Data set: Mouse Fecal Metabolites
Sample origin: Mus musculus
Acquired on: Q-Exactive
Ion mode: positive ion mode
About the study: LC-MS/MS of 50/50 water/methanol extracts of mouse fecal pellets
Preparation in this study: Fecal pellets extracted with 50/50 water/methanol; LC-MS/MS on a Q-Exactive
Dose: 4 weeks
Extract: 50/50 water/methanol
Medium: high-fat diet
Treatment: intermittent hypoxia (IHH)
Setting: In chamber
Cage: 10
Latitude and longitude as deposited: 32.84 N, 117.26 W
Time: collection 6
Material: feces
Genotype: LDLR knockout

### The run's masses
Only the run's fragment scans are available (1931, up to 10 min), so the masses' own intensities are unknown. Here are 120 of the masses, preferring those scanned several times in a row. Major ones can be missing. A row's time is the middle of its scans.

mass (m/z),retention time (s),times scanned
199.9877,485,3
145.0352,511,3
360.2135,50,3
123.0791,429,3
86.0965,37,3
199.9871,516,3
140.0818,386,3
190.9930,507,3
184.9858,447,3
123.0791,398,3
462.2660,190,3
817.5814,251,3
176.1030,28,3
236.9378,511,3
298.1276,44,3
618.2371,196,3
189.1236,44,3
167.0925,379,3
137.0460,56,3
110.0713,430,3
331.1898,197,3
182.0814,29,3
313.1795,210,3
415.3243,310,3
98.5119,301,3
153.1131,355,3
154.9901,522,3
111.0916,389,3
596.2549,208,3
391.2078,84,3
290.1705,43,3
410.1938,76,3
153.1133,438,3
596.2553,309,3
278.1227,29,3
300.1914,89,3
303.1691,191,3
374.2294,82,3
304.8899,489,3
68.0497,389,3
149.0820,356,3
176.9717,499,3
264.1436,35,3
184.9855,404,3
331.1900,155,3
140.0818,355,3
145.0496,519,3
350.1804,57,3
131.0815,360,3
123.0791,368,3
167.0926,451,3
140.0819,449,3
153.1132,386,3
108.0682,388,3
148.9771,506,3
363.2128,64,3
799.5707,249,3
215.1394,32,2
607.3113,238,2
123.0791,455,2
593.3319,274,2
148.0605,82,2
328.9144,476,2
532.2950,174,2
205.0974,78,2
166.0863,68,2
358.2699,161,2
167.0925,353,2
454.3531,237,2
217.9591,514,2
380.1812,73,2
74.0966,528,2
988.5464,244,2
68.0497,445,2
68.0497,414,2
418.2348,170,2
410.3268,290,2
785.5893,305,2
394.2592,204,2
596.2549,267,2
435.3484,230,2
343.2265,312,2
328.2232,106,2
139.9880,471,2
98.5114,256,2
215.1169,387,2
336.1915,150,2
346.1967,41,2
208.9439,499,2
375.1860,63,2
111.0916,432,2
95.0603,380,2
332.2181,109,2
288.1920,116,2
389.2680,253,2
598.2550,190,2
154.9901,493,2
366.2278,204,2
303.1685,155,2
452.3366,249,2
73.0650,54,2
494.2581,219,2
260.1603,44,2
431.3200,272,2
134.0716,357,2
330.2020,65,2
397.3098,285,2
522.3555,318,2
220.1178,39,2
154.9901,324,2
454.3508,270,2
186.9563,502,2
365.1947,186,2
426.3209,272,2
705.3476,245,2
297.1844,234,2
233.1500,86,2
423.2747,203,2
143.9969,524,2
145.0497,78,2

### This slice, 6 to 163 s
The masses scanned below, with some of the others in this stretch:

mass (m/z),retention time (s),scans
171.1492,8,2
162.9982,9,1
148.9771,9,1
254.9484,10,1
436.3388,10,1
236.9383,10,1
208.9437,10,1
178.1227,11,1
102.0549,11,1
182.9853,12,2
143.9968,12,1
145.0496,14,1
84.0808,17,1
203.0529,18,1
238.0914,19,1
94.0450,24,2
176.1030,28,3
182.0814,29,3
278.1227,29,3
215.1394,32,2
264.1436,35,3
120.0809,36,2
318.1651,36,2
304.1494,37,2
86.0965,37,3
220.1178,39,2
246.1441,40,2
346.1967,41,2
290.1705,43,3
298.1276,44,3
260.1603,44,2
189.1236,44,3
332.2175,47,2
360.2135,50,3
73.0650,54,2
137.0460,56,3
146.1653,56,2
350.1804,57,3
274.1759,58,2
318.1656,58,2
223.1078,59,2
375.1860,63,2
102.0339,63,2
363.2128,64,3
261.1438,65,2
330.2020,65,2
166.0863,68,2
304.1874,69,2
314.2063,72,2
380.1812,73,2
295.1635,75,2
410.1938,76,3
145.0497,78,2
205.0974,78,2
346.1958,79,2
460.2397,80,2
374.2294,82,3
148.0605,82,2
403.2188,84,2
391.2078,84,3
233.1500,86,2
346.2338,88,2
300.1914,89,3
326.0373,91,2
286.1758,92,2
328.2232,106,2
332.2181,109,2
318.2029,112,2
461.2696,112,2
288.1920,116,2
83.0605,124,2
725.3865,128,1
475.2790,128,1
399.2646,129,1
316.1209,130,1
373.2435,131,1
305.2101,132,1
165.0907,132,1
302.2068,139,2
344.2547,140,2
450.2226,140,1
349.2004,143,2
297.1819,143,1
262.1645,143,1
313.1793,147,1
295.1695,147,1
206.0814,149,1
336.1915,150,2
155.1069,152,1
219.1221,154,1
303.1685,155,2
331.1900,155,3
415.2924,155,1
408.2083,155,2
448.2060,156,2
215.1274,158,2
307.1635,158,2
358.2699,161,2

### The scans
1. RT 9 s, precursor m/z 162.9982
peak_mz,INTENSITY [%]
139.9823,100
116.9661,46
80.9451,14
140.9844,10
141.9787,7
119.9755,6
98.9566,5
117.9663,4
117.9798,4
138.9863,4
Reads as inorganic or metal-containing ion. (p = 0.80)

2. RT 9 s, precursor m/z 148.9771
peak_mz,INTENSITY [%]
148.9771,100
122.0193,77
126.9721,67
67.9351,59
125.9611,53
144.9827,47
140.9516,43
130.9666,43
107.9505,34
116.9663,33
Reads as inorganic or metal-containing ion. (p = 0.80)

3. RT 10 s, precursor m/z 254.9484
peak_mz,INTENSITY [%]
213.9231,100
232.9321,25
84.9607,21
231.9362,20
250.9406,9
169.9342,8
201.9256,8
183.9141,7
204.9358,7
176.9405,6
Reads as inorganic or metal-containing ion. (p = 0.80)

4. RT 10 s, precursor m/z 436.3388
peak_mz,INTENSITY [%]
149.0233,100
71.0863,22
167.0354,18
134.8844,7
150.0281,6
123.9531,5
Ion C26H46NO4+, likely [M+NH4]+ of C26H42O4; structure open. (p = 0.93). Likely class: Benzene and substituted derivatives.
Peak assignments: m/z 167.0354 C8H7O4+ | m/z 149.0233 C8H5O3+ | m/z 71.0863 C5H11+
Candidates for C26H42O4 [M+NH4]+, with the chance of each: Dinonyl phthalate, CCCCCCCCCOC(=O)c1ccccc1C(=O)OCCCCCCCCC, p=0.11 | Octyl decyl phthalate, CCCCCCCCCCOC(=O)c1ccccc1C(=O)OCCCCCCCC, p=0.05 | 1-O-heptyl 2-O-undecyl benzene-1,2-dicarboxylate, CCCCCCCCCCCOC(=O)c1ccccc1C(=O)OCCCCCCC, p=0.04 | bis(2-ethylheptyl) benzene-1,2-dicarboxylate, CCCCCC(CC)COC(=O)c1ccccc1C(=O)OCC(CC)CCCCC, p=0.03 | something else, p=0.77

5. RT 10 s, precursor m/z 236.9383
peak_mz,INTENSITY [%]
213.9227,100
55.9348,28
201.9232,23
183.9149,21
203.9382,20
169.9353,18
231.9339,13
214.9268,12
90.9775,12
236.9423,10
Reads as inorganic or metal-containing ion. (p = 0.80)

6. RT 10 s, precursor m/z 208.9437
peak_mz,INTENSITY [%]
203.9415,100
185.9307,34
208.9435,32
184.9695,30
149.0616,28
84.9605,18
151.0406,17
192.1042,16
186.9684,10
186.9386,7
Reads as inorganic or metal-containing ion. (p = 0.80)

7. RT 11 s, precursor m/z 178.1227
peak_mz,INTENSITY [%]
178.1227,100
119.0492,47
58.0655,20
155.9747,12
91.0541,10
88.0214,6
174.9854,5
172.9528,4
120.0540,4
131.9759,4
Composition C11H16NO+; not identified further. A better scan would help confirm this. (p = 0.97).
Peak assignments: m/z 178.1227 C11H16NO+ (precursor) | m/z 119.0492 C8H7O+ (loss of C3H9N) | m/z 91.0541 C7H7+ (loss of C4H9NO) | m/z 58.0655 C3H8N+
Candidates for C11H16NO [M]+, with the chance of each: (2-formylphenyl)methyl-trimethylazanium, C[N+](C)(C)Cc1ccccc1C=O, p=0.09 | (3-formylphenyl)methyl-trimethylazanium, C[N+](C)(C)Cc1cccc(C=O)c1, p=0.08 | trimethyl(phenacyl)azanium, C[N+](C)(C)CC(=O)c1ccccc1, p=0.06 | something else, p=0.77

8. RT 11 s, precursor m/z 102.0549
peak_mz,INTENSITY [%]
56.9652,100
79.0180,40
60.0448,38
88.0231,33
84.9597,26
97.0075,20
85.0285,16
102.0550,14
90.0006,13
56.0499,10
Best ion formula, uncertain: C4H8NO2+. Some main peaks are unassigned, so the spectrum may be mixed.

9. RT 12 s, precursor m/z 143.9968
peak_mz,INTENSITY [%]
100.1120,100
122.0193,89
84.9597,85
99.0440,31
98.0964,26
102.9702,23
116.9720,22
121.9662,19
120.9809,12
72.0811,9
Reads as inorganic or metal-containing ion. A better scan would help confirm this. (p = 0.75)

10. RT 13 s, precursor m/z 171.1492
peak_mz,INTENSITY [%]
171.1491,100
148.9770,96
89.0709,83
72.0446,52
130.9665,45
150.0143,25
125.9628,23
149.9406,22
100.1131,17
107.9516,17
Best ion formula, uncertain: C9H19N2O+.

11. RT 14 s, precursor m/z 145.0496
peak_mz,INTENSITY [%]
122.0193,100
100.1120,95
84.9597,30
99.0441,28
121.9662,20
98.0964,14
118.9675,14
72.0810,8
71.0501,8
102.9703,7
Composition C6H9O4+; not identified further. Some main peaks are unassigned, so the spectrum may be mixed.

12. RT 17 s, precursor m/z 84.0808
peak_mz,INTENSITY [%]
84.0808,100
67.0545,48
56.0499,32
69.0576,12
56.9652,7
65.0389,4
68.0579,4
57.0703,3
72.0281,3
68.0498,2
Ion C5H10N+, likely [M+H]+ of C5H9N; structure open. (p = 0.83).
Peak assignments: m/z 84.0808 C5H10N+ (precursor) | m/z 68.0498 C4H6N+ (loss of CH4) | m/z 67.0545 C5H7+ (loss of NH3) | m/z 57.0703 C4H9+ (loss of HCN) | m/z 56.0499 C3H6N+ (loss of C2H4)

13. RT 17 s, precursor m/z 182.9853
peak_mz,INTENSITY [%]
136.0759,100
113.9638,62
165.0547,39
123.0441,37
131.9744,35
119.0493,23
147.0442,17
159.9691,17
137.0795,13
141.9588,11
Likely iron adduct ion: FeC5H7N2O2+. (p = 0.77)

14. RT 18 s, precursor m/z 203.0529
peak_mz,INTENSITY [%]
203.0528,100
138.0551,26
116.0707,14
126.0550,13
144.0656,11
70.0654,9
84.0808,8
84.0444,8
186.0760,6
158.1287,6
Fragments with one fitting formula: 84.0444 C4H6NO+. Often a marker: 84.0444 (glutamate or glutamine fragment); isomers are possible.

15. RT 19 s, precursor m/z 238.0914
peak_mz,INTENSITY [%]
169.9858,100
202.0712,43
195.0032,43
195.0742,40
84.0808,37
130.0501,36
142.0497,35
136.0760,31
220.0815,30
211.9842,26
Ion C8H16NO7+, likely [M+H]+ of C8H15NO7; structure open. Some main peaks are unassigned, so the spectrum may be mixed.

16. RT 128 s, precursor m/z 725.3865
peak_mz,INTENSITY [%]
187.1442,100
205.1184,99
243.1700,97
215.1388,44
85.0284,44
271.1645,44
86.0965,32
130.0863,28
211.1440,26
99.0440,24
Fragments with one fitting formula: 86.0965 C5H12N+, 85.0284 C4H5O2+. Often a marker: 86.0965 (leucine or isoleucine immonium); isomers are possible.

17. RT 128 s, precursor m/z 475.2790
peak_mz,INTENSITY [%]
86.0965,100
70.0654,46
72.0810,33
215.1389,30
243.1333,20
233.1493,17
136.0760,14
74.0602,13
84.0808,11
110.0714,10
Best ion formula, uncertain: C21H39N4O8+. This ion alone may not settle the call. (p = 0.66).
Peak assignments: m/z 243.1333 C11H19N2O4+ | m/z 233.1493 C10H21N2O4+ | m/z 215.1389 C10H19N2O3+ | m/z 136.0760 C8H10NO+ | m/z 110.0714 C5H8N3+ | m/z 86.0965 C5H12N+ | m/z 84.0808 C5H10N+ | m/z 74.0602 C3H8NO+ | m/z 72.0810 C4H10N+ | m/z 70.0654 C4H8N+

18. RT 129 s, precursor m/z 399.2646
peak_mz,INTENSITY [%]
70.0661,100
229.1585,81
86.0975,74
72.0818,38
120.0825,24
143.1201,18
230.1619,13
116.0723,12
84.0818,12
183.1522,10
Fragments with one fitting formula: 86.0975 C5H12N+, 84.0818 C5H10N+, 72.0818 C4H10N+, 70.0661 C4H8N+. Often a marker: 86.0975 (leucine or isoleucine immonium), 70.0661 (proline immonium); isomers are possible. Formula candidates: C24H35N2O3+ 0.15.

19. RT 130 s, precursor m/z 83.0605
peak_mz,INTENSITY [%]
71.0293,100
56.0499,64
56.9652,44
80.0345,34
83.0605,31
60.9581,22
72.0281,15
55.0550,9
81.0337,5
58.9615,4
Composition C4H7N2+; not identified further. A better scan would help confirm this. Some main peaks are unassigned, so the spectrum may be mixed.

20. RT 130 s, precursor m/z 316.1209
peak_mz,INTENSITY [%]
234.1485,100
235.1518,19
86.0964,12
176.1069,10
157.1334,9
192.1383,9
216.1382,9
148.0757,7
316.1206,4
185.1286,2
Best ion formula, uncertain: C14H22NO5S+. (p = 0.58).
Peak assignments: m/z 316.1206 C14H22NO5S+ (precursor) | m/z 234.1485 C14H20NO2+ (loss of H2O3S) | m/z 216.1382 C14H18NO+ | m/z 192.1383 C12H18NO+ | m/z 176.1069 C11H14NO+ | m/z 148.0757 C9H10NO+ | m/z 86.0964 C5H12N+

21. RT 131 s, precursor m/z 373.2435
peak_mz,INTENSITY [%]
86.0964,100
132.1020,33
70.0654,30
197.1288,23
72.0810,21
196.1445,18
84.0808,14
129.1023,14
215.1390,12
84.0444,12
Best ion formula, uncertain: C17H33N4O5+. This ion alone may not settle the call. (p = 0.87).
Peak assignments: m/z 215.1390 C10H19N2O3+ | m/z 197.1288 C10H17N2O2+ | m/z 196.1445 C10H18N3O+ | m/z 132.1020 C6H14NO2+ | m/z 129.1023 C6H13N2O+ | m/z 86.0964 C5H12N+ | m/z 84.0808 C5H10N+ | m/z 84.0444 C4H6NO+ | m/z 72.0810 C4H10N+ | m/z 70.0654 C4H8N+

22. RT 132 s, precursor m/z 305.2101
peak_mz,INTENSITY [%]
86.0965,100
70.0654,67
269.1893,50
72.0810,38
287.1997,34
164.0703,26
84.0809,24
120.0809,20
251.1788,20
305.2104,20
Precursor loses H2O to 287.1997, 2 H2O to 269.1893, 3 H2O to 251.1788. Fragments with one fitting formula: 86.0965 C5H12N+, 84.0809 C5H10N+, 72.0810 C4H10N+, 70.0654 C4H8N+. Often a marker: 86.0965 (leucine or isoleucine immonium), 84.0809 (lysine or pipecolate immonium), 70.0654 (proline immonium); isomers are possible.

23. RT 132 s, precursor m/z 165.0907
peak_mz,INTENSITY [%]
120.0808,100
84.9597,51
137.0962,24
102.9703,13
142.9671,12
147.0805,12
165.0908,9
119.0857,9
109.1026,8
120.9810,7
Precursor loses H2O to 147.0805, CO to 137.0962. Fragments with one fitting formula: 120.0808 C8H10N+, 119.0857 C9H11+, 109.1026 C8H13+. Often a marker: 120.0808 (phenylalanine immonium); isomers are possible.

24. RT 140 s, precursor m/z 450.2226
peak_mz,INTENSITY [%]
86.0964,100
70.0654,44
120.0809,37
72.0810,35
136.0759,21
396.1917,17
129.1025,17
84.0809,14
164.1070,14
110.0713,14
Composition C20H33N3NaO7+; not identified further. This ion alone may not settle the call. (p = 0.90).
Peak assignments: m/z 164.1070 C10H14NO+ | m/z 136.0759 C8H10NO+ | m/z 129.1025 C6H13N2O+ | m/z 120.0809 C8H10N+ | m/z 110.0713 C5H8N3+ | m/z 86.0964 C5H12N+ | m/z 84.0809 C5H10N+ | m/z 72.0810 C4H10N+ | m/z 70.0654 C4H8N+

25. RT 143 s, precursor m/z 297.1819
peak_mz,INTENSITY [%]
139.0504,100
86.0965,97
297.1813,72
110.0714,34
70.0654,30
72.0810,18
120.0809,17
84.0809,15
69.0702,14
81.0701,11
Composition C15H25N2O4+; not identified further. (p = 0.98).
Peak assignments: m/z 297.1813 C15H25N2O4+ (precursor) | m/z 139.0504 C6H7N2O2+ | m/z 120.0809 C8H10N+ | m/z 86.0965 C5H12N+ | m/z 84.0809 C5H10N+ | m/z 81.0701 C6H9+ | m/z 72.0810 C4H10N+ | m/z 70.0654 C4H8N+ | m/z 69.0702 C5H9+

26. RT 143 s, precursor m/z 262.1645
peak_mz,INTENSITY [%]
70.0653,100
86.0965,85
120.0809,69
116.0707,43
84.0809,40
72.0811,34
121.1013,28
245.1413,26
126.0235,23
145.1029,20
Composition C12H24NO5+; not identified further. (p = 0.96). Likely class: Carboxylic acids and derivatives.
Peak assignments: m/z 121.1013 C9H13+ | m/z 120.0809 C8H10N+ | m/z 116.0707 C5H10NO2+ | m/z 86.0965 C5H12N+ | m/z 84.0809 C5H10N+ | m/z 72.0811 C4H10N+ | m/z 70.0653 C4H8N+

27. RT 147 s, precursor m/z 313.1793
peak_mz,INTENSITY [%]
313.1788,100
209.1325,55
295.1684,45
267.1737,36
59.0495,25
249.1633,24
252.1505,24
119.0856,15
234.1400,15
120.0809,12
Formula only (level 4): ion C20H25O3+; adduct uncertain.
Peak assignments: m/z 313.1788 C20H25O3+ (precursor) | m/z 295.1684 C20H23O2+ (loss of H2O) | m/z 267.1737 C19H23O+ (loss of CH2O2) | m/z 249.1633 C19H21+ (loss of CH2O2 + H2O) | m/z 209.1325 C16H17+ | m/z 119.0856 C9H11+ | m/z 59.0495 C3H7O+

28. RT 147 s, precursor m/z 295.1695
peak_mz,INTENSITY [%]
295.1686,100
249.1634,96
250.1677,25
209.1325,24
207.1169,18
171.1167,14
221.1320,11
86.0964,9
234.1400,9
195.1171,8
Composition C20H23O2+; not identified further. This ion alone may not settle the call. (p = 0.92).
Peak assignments: m/z 295.1686 C20H23O2+ (precursor) | m/z 249.1634 C19H21+ (loss of CH2O2) | m/z 221.1320 C17H17+ (loss of C3H6O2) | m/z 209.1325 C16H17+ (loss of C4H6O2) | m/z 207.1169 C16H15+ (loss of C4H8O2) | m/z 195.1171 C15H15+ | m/z 171.1167 C13H15+

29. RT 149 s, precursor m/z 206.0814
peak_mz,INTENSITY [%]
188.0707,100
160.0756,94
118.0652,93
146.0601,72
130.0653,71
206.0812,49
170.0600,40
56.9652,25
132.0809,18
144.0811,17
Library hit: Indolelactic acid; C11H11NO3; [M+H]+; O=C(O)C(O)Cc1c[nH]c2ccccc12. (Indoles and derivatives).
Peak assignments: m/z 206.0812 C11H12NO3+ (precursor) | m/z 188.0707 C11H10NO2+ (loss of H2O) | m/z 170.0600 C11H8NO+ (loss of 2 H2O) | m/z 160.0756 C10H10NO+ (loss of CH2O2) | m/z 146.0601 C9H8NO+ (loss of C2H4O2) | m/z 144.0811 C10H10N+ (loss of CH2O3) | m/z 132.0809 C9H10N+ (piece *Cc1c[nH]c2ccccc12) | m/z 130.0653 C9H8N+ indolylmethyl (quinolinium) | m/z 118.0652 C8H8N+ (piece *c1c[nH]c2ccccc12)

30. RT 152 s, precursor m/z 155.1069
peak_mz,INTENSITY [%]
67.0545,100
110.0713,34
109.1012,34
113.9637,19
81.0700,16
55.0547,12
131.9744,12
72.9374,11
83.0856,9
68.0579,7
Composition C9H15O2+; not identified further. Possibly formed in the source. (p = 1.00).
Peak assignments: m/z 109.1012 C8H13+ (loss of CH2O2) | m/z 83.0856 C6H11+ (loss of C3H4O2) | m/z 81.0700 C6H9+ (loss of C3H6O2) | m/z 67.0545 C5H7+ (loss of C4H8O2) | m/z 55.0547 C4H7+

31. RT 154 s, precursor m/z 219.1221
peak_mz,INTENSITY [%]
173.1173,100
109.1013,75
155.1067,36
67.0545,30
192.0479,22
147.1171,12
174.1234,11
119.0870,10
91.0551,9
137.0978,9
Ion C10H19O5+, likely [M+H]+ of C10H18O5; structure open. (p = 0.95).
Peak assignments: m/z 173.1173 C9H17O3+ (loss of CH2O2) | m/z 155.1067 C9H15O2+ (loss of CH2O2 + H2O) | m/z 119.0870 C9H11+ | m/z 109.1013 C8H13+ | m/z 91.0551 C7H7+ | m/z 67.0545 C5H7+
Candidates for C10H18O5 [M+H]+, with the chance of each: 2-Hydroxydecanedioic acid, O=C(O)CCCCCCCC(O)C(=O)O, p=0.44 | something else, p=0.56

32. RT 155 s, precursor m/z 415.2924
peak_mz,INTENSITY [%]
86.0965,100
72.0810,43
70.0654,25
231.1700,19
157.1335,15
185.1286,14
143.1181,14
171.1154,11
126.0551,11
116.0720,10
Ion C20H39N4O5+, likely [M+H]+ of C20H38N4O5; structure open. (p = 0.94).
Peak assignments: m/z 231.1700 C11H23N2O3+ | m/z 185.1286 C9H17N2O2+ | m/z 171.1154 C13H15+ | m/z 157.1335 C8H17N2O+ | m/z 143.1181 C7H15N2O+ | m/z 126.0551 C6H8NO2+ | m/z 116.0720 C5H10NO2+ | m/z 86.0965 C5H12N+ | m/z 72.0810 C4H10N+ | m/z 70.0654 C4H8N+

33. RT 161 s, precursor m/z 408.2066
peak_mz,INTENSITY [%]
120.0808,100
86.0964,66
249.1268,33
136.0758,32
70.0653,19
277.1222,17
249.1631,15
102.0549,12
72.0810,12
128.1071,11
Fragments with one fitting formula: 120.0808 C8H10N+, 102.0549 C4H8NO2+, 86.0964 C5H12N+, 72.0810 C4H10N+, 70.0653 C4H8N+. Often a marker: 120.0808 (phenylalanine immonium), 86.0964 (leucine or isoleucine immonium), 70.0653 (proline immonium); isomers are possible.

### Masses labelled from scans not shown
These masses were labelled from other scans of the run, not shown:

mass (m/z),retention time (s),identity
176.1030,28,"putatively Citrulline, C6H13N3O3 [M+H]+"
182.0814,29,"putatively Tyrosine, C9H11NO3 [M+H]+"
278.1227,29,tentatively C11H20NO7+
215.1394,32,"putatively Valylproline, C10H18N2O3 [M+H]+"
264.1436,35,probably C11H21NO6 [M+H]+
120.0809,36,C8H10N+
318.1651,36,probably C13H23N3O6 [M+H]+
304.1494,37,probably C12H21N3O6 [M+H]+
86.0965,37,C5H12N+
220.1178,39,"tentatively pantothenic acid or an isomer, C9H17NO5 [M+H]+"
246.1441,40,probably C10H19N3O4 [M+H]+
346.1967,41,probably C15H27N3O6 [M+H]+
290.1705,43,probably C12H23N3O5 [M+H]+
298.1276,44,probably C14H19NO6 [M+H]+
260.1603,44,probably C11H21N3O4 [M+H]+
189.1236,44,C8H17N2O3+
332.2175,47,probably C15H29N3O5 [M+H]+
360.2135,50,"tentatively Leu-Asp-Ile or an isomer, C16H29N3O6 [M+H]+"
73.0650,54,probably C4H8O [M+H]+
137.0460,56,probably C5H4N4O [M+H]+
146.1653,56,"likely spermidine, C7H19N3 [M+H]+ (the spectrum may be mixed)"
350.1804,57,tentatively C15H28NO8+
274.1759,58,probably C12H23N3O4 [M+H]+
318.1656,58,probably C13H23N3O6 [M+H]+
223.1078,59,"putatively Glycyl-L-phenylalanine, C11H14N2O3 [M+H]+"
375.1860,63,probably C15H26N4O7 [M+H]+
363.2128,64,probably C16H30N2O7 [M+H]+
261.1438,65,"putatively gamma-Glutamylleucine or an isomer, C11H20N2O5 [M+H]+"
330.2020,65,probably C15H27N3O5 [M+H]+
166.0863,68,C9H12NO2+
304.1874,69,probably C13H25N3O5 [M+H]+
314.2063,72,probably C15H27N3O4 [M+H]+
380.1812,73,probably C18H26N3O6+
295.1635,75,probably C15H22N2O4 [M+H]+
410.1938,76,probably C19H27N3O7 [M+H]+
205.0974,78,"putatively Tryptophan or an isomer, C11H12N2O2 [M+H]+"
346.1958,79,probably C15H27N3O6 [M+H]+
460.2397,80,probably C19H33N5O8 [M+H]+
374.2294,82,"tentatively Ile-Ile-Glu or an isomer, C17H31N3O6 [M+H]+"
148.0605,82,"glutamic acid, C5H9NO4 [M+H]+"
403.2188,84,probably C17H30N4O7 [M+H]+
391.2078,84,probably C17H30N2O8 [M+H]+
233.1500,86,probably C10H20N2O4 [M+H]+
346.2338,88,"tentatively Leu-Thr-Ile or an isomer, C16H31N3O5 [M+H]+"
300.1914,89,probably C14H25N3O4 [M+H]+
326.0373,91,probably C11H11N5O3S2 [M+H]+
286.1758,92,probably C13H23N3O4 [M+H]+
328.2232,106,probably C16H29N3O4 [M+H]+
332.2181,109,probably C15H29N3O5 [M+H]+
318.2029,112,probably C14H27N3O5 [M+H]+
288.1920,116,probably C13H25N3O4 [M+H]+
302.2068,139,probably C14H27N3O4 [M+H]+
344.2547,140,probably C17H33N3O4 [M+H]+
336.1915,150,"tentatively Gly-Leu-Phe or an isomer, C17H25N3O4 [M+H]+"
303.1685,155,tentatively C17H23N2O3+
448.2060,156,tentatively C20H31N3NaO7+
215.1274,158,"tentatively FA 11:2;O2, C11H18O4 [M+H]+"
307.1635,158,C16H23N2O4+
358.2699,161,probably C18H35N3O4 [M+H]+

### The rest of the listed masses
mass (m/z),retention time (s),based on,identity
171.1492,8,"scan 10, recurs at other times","tentatively C9H19N2O+ (perhaps background, or a peak's tail)"
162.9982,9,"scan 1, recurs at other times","probably an inorganic or metal-containing ion (perhaps background, or a peak's tail)"
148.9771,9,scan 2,probably an inorganic or metal-containing ion
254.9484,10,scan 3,probably an inorganic or metal-containing ion
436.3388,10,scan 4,probably C26H42O4 [M+NH4]+
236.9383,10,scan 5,probably an inorganic or metal-containing ion
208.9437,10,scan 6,probably an inorganic or metal-containing ion
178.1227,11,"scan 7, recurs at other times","probably C11H16NO+ (perhaps background, or a peak's tail)"
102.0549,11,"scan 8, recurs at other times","tentatively C4H8NO2+ (the spectrum may be mixed) (perhaps background, or a peak's tail)"
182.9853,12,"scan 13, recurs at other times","probably an iron adduct ion (perhaps background, or a peak's tail)"
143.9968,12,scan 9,probably an inorganic or metal-containing ion
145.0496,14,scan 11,probably C6H9O4+ (the spectrum may be mixed)
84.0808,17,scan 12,probably C5H9N [M+H]+
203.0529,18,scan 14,unlabelled
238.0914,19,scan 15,probably C8H15NO7 [M+H]+ (the spectrum may be mixed)
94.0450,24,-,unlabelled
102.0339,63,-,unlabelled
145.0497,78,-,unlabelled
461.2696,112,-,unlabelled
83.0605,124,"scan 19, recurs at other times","probably C4H7N2+ (the spectrum may be mixed) (perhaps background, or a peak's tail)"
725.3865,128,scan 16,unlabelled
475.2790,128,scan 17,tentatively C21H39N4O8+
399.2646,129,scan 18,unlabelled
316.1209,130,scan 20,tentatively C14H22NO5S+
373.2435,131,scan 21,tentatively C17H33N4O5+
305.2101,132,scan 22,unlabelled
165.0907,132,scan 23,unlabelled
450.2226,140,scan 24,probably C20H33N3NaO7+
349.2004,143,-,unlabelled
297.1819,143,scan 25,C15H25N2O4+
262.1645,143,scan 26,C12H24NO5+
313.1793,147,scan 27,C20H25O3+
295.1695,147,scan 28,probably C20H23O2+
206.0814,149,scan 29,"putatively Indolelactic acid, C11H11NO3 [M+H]+"
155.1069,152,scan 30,C9H15O2+
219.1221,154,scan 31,probably C10H18O5 [M+H]+
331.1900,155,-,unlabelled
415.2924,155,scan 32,probably C20H38N4O5 [M+H]+
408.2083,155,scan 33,unlabelled